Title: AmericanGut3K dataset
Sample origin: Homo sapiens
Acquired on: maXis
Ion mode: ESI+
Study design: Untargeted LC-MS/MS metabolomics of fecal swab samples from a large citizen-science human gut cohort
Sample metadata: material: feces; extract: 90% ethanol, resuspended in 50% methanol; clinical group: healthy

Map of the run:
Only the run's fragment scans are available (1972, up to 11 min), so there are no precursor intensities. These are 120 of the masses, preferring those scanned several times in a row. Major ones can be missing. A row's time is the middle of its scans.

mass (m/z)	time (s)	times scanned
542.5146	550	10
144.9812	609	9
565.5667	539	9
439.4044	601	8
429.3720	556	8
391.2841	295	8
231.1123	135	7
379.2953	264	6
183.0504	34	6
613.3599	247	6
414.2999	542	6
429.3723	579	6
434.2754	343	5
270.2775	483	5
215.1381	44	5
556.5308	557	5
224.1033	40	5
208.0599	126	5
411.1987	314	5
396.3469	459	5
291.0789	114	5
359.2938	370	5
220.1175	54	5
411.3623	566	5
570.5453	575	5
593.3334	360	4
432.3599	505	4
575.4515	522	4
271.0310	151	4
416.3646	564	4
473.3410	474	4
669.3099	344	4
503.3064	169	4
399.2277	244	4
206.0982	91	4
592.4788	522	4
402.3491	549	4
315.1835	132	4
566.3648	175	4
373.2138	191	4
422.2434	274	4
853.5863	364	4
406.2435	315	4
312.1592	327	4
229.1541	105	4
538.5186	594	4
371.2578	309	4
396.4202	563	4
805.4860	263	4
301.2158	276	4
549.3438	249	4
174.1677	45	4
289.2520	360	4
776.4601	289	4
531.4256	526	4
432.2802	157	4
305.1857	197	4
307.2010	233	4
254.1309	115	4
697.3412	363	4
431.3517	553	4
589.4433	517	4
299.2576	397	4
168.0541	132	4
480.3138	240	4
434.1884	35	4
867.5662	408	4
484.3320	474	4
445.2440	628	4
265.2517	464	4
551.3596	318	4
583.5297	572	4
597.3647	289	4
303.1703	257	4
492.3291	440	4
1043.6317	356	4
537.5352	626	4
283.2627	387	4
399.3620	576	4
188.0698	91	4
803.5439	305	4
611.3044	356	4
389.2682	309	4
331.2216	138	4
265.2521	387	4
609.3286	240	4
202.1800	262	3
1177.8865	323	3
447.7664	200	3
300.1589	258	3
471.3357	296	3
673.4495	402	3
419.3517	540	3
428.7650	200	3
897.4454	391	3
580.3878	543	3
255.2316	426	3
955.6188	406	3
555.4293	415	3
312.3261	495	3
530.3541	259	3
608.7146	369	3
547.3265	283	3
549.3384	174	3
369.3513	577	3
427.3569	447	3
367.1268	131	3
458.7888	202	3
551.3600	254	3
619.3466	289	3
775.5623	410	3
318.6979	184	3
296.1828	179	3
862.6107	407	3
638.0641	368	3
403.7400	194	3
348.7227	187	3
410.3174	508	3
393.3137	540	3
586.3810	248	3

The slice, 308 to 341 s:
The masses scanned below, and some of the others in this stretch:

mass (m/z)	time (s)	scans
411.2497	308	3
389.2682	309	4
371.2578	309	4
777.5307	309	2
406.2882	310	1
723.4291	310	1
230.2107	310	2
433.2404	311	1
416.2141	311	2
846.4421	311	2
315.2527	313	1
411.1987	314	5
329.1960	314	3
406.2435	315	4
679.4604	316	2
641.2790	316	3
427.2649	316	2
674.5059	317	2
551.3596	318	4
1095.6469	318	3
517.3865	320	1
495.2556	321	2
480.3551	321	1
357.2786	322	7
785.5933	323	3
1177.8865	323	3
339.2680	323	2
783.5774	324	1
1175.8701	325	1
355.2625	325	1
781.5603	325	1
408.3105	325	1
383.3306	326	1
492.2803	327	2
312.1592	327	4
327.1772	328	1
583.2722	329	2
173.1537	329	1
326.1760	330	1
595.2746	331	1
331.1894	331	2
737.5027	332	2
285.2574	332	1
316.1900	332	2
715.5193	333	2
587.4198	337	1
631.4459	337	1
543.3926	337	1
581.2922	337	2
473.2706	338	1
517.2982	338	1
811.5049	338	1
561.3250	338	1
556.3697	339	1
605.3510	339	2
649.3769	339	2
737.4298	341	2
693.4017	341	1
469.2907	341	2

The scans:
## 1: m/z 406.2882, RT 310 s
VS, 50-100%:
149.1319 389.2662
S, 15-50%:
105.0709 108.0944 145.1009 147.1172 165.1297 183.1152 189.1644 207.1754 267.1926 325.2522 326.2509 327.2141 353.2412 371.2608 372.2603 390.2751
Tentative composition C23H40N3OS+.

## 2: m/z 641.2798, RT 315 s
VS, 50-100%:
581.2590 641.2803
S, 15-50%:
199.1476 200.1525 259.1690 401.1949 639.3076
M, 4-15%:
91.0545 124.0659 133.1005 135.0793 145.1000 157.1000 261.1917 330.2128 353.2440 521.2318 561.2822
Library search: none. Formula: undetermined. Mass differences fit C2H4O2 to 581.2590. Low-mass fragments fit 157.1000 C12H13+, 145.1000 C11H13+, 133.1005 C10H13+, 91.0545 C7H7+.

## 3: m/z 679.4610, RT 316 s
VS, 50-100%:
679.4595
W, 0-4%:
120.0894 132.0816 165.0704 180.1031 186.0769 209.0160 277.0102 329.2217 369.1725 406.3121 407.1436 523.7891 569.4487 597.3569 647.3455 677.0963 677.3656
Tentative composition C33H68NaO12+. This ion alone may not settle the call.

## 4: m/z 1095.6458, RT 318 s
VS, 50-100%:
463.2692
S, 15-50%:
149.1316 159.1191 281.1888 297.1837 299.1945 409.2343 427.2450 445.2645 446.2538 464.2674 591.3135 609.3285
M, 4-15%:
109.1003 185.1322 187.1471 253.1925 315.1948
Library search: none. Formula: undetermined. Low-mass fragments fit 149.1316 C11H17+, 109.1003 C8H13+.

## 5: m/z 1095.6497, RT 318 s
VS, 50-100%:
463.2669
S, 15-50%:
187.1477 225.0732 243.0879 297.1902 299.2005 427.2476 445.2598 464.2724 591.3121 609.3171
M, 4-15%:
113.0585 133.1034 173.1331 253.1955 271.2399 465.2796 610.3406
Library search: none. Formula: undetermined.

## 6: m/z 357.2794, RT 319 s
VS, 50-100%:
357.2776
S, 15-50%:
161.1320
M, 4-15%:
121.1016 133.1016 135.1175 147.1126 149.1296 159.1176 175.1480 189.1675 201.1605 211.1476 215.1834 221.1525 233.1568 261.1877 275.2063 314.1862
The ion is C24H37O2+.

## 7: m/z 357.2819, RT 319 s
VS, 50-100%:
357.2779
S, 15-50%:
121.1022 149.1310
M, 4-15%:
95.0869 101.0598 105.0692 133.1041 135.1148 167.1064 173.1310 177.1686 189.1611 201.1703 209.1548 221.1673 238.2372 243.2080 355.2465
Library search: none. Formula: undetermined. Low-mass fragments fit 105.0692 C8H9+, 101.0598 C5H9O2+.

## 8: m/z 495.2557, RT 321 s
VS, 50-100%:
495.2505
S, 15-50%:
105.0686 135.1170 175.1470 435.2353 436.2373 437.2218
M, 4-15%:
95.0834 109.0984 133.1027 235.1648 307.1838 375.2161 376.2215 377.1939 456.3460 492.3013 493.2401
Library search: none. Formula: undetermined. Mass differences fit C2H4O2 to 435.2353. Low-mass fragments fit 135.1170 C10H15+.

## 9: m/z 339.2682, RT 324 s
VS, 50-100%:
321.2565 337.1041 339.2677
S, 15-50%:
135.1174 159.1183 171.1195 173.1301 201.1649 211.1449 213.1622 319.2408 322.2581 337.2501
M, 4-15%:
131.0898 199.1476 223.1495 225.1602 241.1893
The ion is C24H35O+.

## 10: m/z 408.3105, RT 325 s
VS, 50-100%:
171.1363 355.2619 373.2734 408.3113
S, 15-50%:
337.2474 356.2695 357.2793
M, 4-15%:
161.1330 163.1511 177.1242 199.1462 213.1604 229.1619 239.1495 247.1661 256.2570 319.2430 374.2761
The ion is C24H42NO4+. Confidence 0.99. Likely class: Steroids and steroid derivatives.
Peak assignments: 161.1330 C12H17+; 355.2619 C24H35O2+ loss of 2 H2O + NH3; 356.2695 C24H36O2+•; 373.2734 C24H37O3+ loss of H2O + NH3; 408.3113 C24H42NO4+ precursor

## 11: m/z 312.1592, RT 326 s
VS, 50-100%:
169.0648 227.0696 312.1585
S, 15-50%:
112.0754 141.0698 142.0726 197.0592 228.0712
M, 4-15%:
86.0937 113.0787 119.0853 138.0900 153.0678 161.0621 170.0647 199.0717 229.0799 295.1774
[M+H]+ of C19H21NO3; best candidate, uncertain: Piperettine, O=C(C=CC=CC=Cc1ccc2c(c1)OCO2)N1CCCCC1. Confidence 0.61. Likely class: Benzodioxoles. A better scan would help confirm this.
Peak assignments: 112.0754 C6H10NO+; 119.0853 C9H11+; 138.0900 C8H12NO+; 141.0698 C11H9+; 169.0648 C12H9O+; 197.0592 C13H9O2+; 227.0696 C14H11O3+ loss of C5H11N; 312.1585 C19H22NO3+ precursor
Possible structures for C19H21NO3 [M+H]+ (probability): 61% Piperettine, O=C(C=CC=CC=Cc1ccc2c(c1)OCO2)N1CCCCC1; 39% something else

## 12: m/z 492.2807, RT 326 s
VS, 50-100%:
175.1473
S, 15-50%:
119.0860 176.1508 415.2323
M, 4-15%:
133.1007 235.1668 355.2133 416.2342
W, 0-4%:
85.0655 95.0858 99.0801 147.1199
C23H42NO10+; most likely C23H38O10 as [M+NH4]+. No structure assigned. Confidence 0.84.
Peak assignments: 119.0860 C9H11+; 133.1007 C10H13+; 175.1473 C13H19+; 415.2323 C21H35O8+ loss of C2H7NO2
Possible structures for C23H38O10 [M+NH4]+ (probability): 9% (4,6,7,9-tetraacetyloxy-5-propyldecan-2-yl) acetate, CCCC(C(CC(C)OC(C)=O)OC(C)=O)C(OC(C)=O)C(CC(C)OC(C)=O)OC(C)=O; 5% CCCC(CC(CC(CC(CC(C)OC(C)=O)OC(C)=O)OC(C)=O)OC(C)=O)OC(C)=O (in silico); 86% something else

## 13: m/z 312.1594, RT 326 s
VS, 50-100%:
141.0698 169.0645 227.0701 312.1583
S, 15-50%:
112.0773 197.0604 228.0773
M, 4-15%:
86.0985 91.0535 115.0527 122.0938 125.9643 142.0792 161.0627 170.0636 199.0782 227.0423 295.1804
The ion is C19H22NO3+. A better scan would help confirm this. Confidence 0.98.
Peak assignments: 91.0535 C7H7+; 141.0698 C11H9+; 169.0645 C12H9O+; 227.0701 C14H11O3+ loss of C5H11N; 228.0773 C14H12O3+•; 312.1583 C19H22NO3+ precursor

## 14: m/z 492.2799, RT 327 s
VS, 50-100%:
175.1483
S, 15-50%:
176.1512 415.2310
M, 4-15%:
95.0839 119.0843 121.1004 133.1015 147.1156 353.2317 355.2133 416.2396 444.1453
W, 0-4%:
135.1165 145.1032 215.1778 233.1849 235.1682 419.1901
C23H42NO10+; most likely C23H38O10 as [M+NH4]+. No structure assigned. Confidence 0.83. Likely class: Carboxylic acids and derivatives.
Peak assignments: 119.0843 C9H11+; 121.1004 C9H13+; 133.1015 C10H13+; 147.1156 C11H15+; 175.1483 C13H19+; 353.2317 C20H33O5+; 355.2133 C22H29NO3+•; 415.2310 C21H35O8+ loss of C2H7NO2
Possible structures for C23H38O10 [M+NH4]+ (probability): 9% (4,6,7,9-tetraacetyloxy-5-propyldecan-2-yl) acetate, CCCC(C(CC(C)OC(C)=O)OC(C)=O)C(OC(C)=O)C(CC(C)OC(C)=O)OC(C)=O; 5% CCCC(CC(CC(CC(CC(C)OC(C)=O)OC(C)=O)OC(C)=O)OC(C)=O)OC(C)=O (in silico); 86% something else

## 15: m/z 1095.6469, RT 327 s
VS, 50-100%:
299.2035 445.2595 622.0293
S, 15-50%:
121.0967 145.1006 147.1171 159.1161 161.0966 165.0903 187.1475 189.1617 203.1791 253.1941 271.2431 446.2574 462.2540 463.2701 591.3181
Tentative composition C62H92N2NaO13+. This ion alone may not settle the call. Confidence 0.55.
Peak assignments: 121.0967 C4H13N2O2+; 145.1006 C11H13+; 147.1171 C11H15+; 159.1161 C12H15+; 161.0966 C11H13O+; 165.0903 C10H13O2+; 187.1475 C14H19+; 203.1791 C15H23+; 253.1941 C19H25+; 446.2574 C18H40NO11+; 462.2540 C18H40NO12+

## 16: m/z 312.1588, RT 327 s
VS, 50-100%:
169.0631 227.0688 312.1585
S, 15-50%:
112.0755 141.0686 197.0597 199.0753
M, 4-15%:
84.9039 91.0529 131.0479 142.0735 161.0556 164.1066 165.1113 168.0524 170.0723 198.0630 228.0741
[M+H]+ of C19H21NO3; best candidate, uncertain: Piperettine, O=C(C=CC=CC=Cc1ccc2c(c1)OCO2)N1CCCCC1. Confidence 0.59. Likely class: Benzodioxoles. A better scan would help confirm this.
Peak assignments: 112.0755 C6H10NO+; 131.0479 C9H7O+; 141.0686 C11H9+; 164.1066 C10H14NO+; 197.0597 C13H9O2+; 199.0753 C13H11O2+; 227.0688 C14H11O3+ loss of C5H11N; 312.1585 C19H22NO3+ precursor
Possible structures for C19H21NO3 [M+H]+ (probability): 59% Piperettine, O=C(C=CC=CC=Cc1ccc2c(c1)OCO2)N1CCCCC1; 41% something else

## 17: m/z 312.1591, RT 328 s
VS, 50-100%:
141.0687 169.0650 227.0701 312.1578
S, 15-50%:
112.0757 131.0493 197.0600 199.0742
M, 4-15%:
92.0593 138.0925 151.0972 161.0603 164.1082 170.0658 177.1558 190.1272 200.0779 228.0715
[M+H]+ of C19H21NO3; best candidate, uncertain: Piperettine, O=C(C=CC=CC=Cc1ccc2c(c1)OCO2)N1CCCCC1. Confidence 0.69.
Peak assignments: 112.0757 C6H10NO+; 131.0493 C9H7O+; 141.0687 C11H9+; 161.0603 C10H9O2+; 169.0650 C12H9O+; 197.0600 C13H9O2+; 199.0742 C13H11O2+; 227.0701 C14H11O3+ loss of C5H11N; 312.1578 C19H22NO3+ precursor
Possible structures for C19H21NO3 [M+H]+ (probability): 69% Piperettine, O=C(C=CC=CC=Cc1ccc2c(c1)OCO2)N1CCCCC1; 31% something else

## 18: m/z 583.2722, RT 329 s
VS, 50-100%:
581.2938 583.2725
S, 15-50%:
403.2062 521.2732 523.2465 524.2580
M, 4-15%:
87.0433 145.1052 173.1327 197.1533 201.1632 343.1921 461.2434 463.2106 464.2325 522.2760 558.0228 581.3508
Tentative composition C27H44NaO12+. A better scan would help confirm this.

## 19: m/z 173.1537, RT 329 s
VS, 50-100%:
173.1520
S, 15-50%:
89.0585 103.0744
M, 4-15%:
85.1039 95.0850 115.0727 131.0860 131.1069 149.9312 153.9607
[M+H]+ of C10H20O2; best candidate, uncertain: Capric acid, CCCCCCCCCC(=O)O. Confidence 0.53.
Peak assignments: 95.0850 C7H11+; 103.0744 C5H11O2+ loss of C5H10; 131.1069 C7H15O2+ loss of C3H6; 173.1520 C10H21O2+ precursor
Possible structures for C10H20O2 [M+H]+ (probability): 53% Capric acid, CCCCCCCCCC(=O)O; 20% Methyl nonanoate, CCCCCCCCC(=O)OC; 27% something else

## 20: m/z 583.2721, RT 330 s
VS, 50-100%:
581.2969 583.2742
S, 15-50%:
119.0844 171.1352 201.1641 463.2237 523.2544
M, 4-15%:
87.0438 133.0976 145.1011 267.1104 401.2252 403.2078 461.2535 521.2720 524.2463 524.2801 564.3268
Tentative composition C27H44NaO12+. A better scan would help confirm this.

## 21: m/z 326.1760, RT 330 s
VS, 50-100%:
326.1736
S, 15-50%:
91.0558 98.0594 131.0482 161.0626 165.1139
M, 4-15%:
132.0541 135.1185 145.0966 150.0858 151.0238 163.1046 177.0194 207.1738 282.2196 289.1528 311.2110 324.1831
Tentative composition C20H24NO3+. A better scan would help confirm this.

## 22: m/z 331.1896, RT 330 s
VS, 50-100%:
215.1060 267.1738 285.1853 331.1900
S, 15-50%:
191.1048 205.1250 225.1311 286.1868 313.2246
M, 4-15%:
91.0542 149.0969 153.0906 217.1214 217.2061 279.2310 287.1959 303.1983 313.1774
[M+H]+ of C20H26O4; best candidate, uncertain: Carnosol, CC(C)c1cc2c(c(O)c1O)C13CCCC(C)(C)C1CC2OC3=O. Confidence 0.58.
Peak assignments: 91.0542 C7H7+; 153.0906 C9H13O2+; 215.1060 C14H15O2+; 217.1214 C14H17O2+; 267.1738 C19H23O+ loss of CH2O2 + H2O; 285.1853 C19H25O2+ loss of CH2O2; 313.1774 C20H25O3+ loss of H2O; 331.1900 C20H27O4+ precursor
Possible structures for C20H26O4 [M+H]+ (probability): 58% Carnosol, CC(C)c1cc2c(c(O)c1O)C13CCCC(C)(C)C1CC2OC3=O; 42% something else

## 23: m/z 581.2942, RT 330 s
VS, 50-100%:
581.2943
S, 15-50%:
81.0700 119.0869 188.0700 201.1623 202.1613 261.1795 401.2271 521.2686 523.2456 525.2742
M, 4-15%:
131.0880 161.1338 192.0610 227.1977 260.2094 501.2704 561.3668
Tentative composition C28H46NaO11+. A better scan would help confirm this.

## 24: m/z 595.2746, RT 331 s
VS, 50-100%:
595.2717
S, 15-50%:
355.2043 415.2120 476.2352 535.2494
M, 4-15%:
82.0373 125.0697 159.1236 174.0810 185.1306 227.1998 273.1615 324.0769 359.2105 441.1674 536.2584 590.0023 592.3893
Tentative composition C28H44NaO12+. A better scan would help confirm this.

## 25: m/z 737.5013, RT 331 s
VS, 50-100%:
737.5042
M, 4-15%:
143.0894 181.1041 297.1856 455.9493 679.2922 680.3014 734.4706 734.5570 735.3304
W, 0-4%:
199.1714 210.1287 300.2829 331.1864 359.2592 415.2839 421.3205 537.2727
Tentative composition C36H74NaO13+. This ion alone may not settle the call.

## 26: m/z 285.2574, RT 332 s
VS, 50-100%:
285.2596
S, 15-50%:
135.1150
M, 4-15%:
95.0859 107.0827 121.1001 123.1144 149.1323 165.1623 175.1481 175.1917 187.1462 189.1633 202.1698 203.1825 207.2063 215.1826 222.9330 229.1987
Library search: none. Formula: undetermined. Low-mass fragments fit 149.1323 C11H17+, 121.1001 C9H13+, 95.0859 C7H11+.

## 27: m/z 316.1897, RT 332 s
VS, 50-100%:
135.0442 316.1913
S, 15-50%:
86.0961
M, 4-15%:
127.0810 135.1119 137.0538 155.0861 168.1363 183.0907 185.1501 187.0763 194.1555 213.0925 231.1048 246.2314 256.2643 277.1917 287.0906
Tentatively piperettine, O=C(CCCCC=Cc1ccc2c(c1)OCO2)N1CCCCC1 or a related isomer (C19H25NO3, [M+H]+). Confidence 0.56. Likely class: Benzodioxoles.
Peak assignments: 86.0961 C5H12N+; 135.0442 C8H7O2+; 155.0861 C12H11+; 316.1913 C19H26NO3+ precursor
Possible structures for C19H25NO3 [M+H]+ (probability): 40% piperettine, O=C(CCCCC=Cc1ccc2c(c1)OCO2)N1CCCCC1; 60% something else

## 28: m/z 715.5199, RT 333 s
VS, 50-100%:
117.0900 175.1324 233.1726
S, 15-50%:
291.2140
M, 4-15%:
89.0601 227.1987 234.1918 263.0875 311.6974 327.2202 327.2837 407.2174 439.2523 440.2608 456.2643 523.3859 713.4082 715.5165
The ion is C36H75O13+. A better scan would help confirm this.

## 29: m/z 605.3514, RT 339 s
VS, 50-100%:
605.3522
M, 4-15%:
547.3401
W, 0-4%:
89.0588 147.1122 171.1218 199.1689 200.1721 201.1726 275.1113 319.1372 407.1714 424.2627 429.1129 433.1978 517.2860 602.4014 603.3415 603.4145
The ion is C28H54NaO12+. A better scan would help confirm this.

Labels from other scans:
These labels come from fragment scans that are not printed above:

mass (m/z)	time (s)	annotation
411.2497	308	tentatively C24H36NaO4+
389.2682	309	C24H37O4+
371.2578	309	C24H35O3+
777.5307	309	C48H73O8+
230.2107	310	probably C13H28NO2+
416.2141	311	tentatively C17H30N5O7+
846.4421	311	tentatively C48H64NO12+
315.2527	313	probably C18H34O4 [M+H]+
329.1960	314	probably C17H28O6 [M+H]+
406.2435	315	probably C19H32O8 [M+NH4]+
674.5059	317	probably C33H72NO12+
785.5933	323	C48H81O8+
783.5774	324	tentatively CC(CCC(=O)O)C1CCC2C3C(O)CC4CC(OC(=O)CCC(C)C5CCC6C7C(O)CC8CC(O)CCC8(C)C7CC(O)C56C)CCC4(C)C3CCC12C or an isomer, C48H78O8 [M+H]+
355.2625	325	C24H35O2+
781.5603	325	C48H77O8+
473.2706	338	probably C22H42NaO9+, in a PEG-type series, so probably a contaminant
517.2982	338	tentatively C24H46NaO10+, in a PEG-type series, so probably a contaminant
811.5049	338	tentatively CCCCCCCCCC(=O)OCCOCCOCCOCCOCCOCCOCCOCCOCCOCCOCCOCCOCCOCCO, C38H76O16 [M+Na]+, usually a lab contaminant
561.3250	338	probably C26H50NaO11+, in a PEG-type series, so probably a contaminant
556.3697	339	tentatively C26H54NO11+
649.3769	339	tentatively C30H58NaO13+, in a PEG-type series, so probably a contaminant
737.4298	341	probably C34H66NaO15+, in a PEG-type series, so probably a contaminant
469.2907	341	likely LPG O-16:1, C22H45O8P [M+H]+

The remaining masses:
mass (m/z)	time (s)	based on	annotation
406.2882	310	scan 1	tentatively C23H40N3OS+
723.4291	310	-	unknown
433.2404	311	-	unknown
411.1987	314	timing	probably [M+Na]+ of the molecule that gives 406.2435 (C19H32O8)
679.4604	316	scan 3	tentatively C33H68NaO12+
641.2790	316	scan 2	unknown
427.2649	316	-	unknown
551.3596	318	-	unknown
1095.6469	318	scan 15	tentatively C62H92N2NaO13+
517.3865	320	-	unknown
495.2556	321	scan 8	unknown
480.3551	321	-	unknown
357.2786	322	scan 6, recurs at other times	probably C24H37O2+ (perhaps background, or a peak's tail)
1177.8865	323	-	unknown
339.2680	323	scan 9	probably C24H35O+
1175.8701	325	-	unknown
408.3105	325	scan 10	C24H42NO4+
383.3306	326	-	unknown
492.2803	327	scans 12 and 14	probably C23H38O10 [M+NH4]+
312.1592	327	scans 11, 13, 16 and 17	tentatively Piperettine, C19H21NO3 [M+H]+
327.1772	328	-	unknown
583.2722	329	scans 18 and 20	tentatively C27H44NaO12+
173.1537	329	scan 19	tentatively Capric acid, C10H20O2 [M+H]+
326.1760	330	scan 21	tentatively C20H24NO3+
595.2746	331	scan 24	tentatively C28H44NaO12+
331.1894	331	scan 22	tentatively Carnosol, C20H26O4 [M+H]+
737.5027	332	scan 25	tentatively C36H74NaO13+
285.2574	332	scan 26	unknown
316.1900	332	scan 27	tentatively piperettine or an isomer, C19H25NO3 [M+H]+
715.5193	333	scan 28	probably C36H75O13+
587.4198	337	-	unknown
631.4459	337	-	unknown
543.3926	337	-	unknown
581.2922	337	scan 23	tentatively C28H46NaO11+
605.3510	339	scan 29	probably C28H54NaO12+, in a PEG-type series, so probably a contaminant
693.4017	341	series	likely a PEG-type polymer or detergent, one of a series 44.026 Da apart in neutral mass

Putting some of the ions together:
- At 315 s, 2 masses probably come from one molecule, C19H32O8: 406.2435 [M+NH4]+ and 411.1987 [M+Na]+.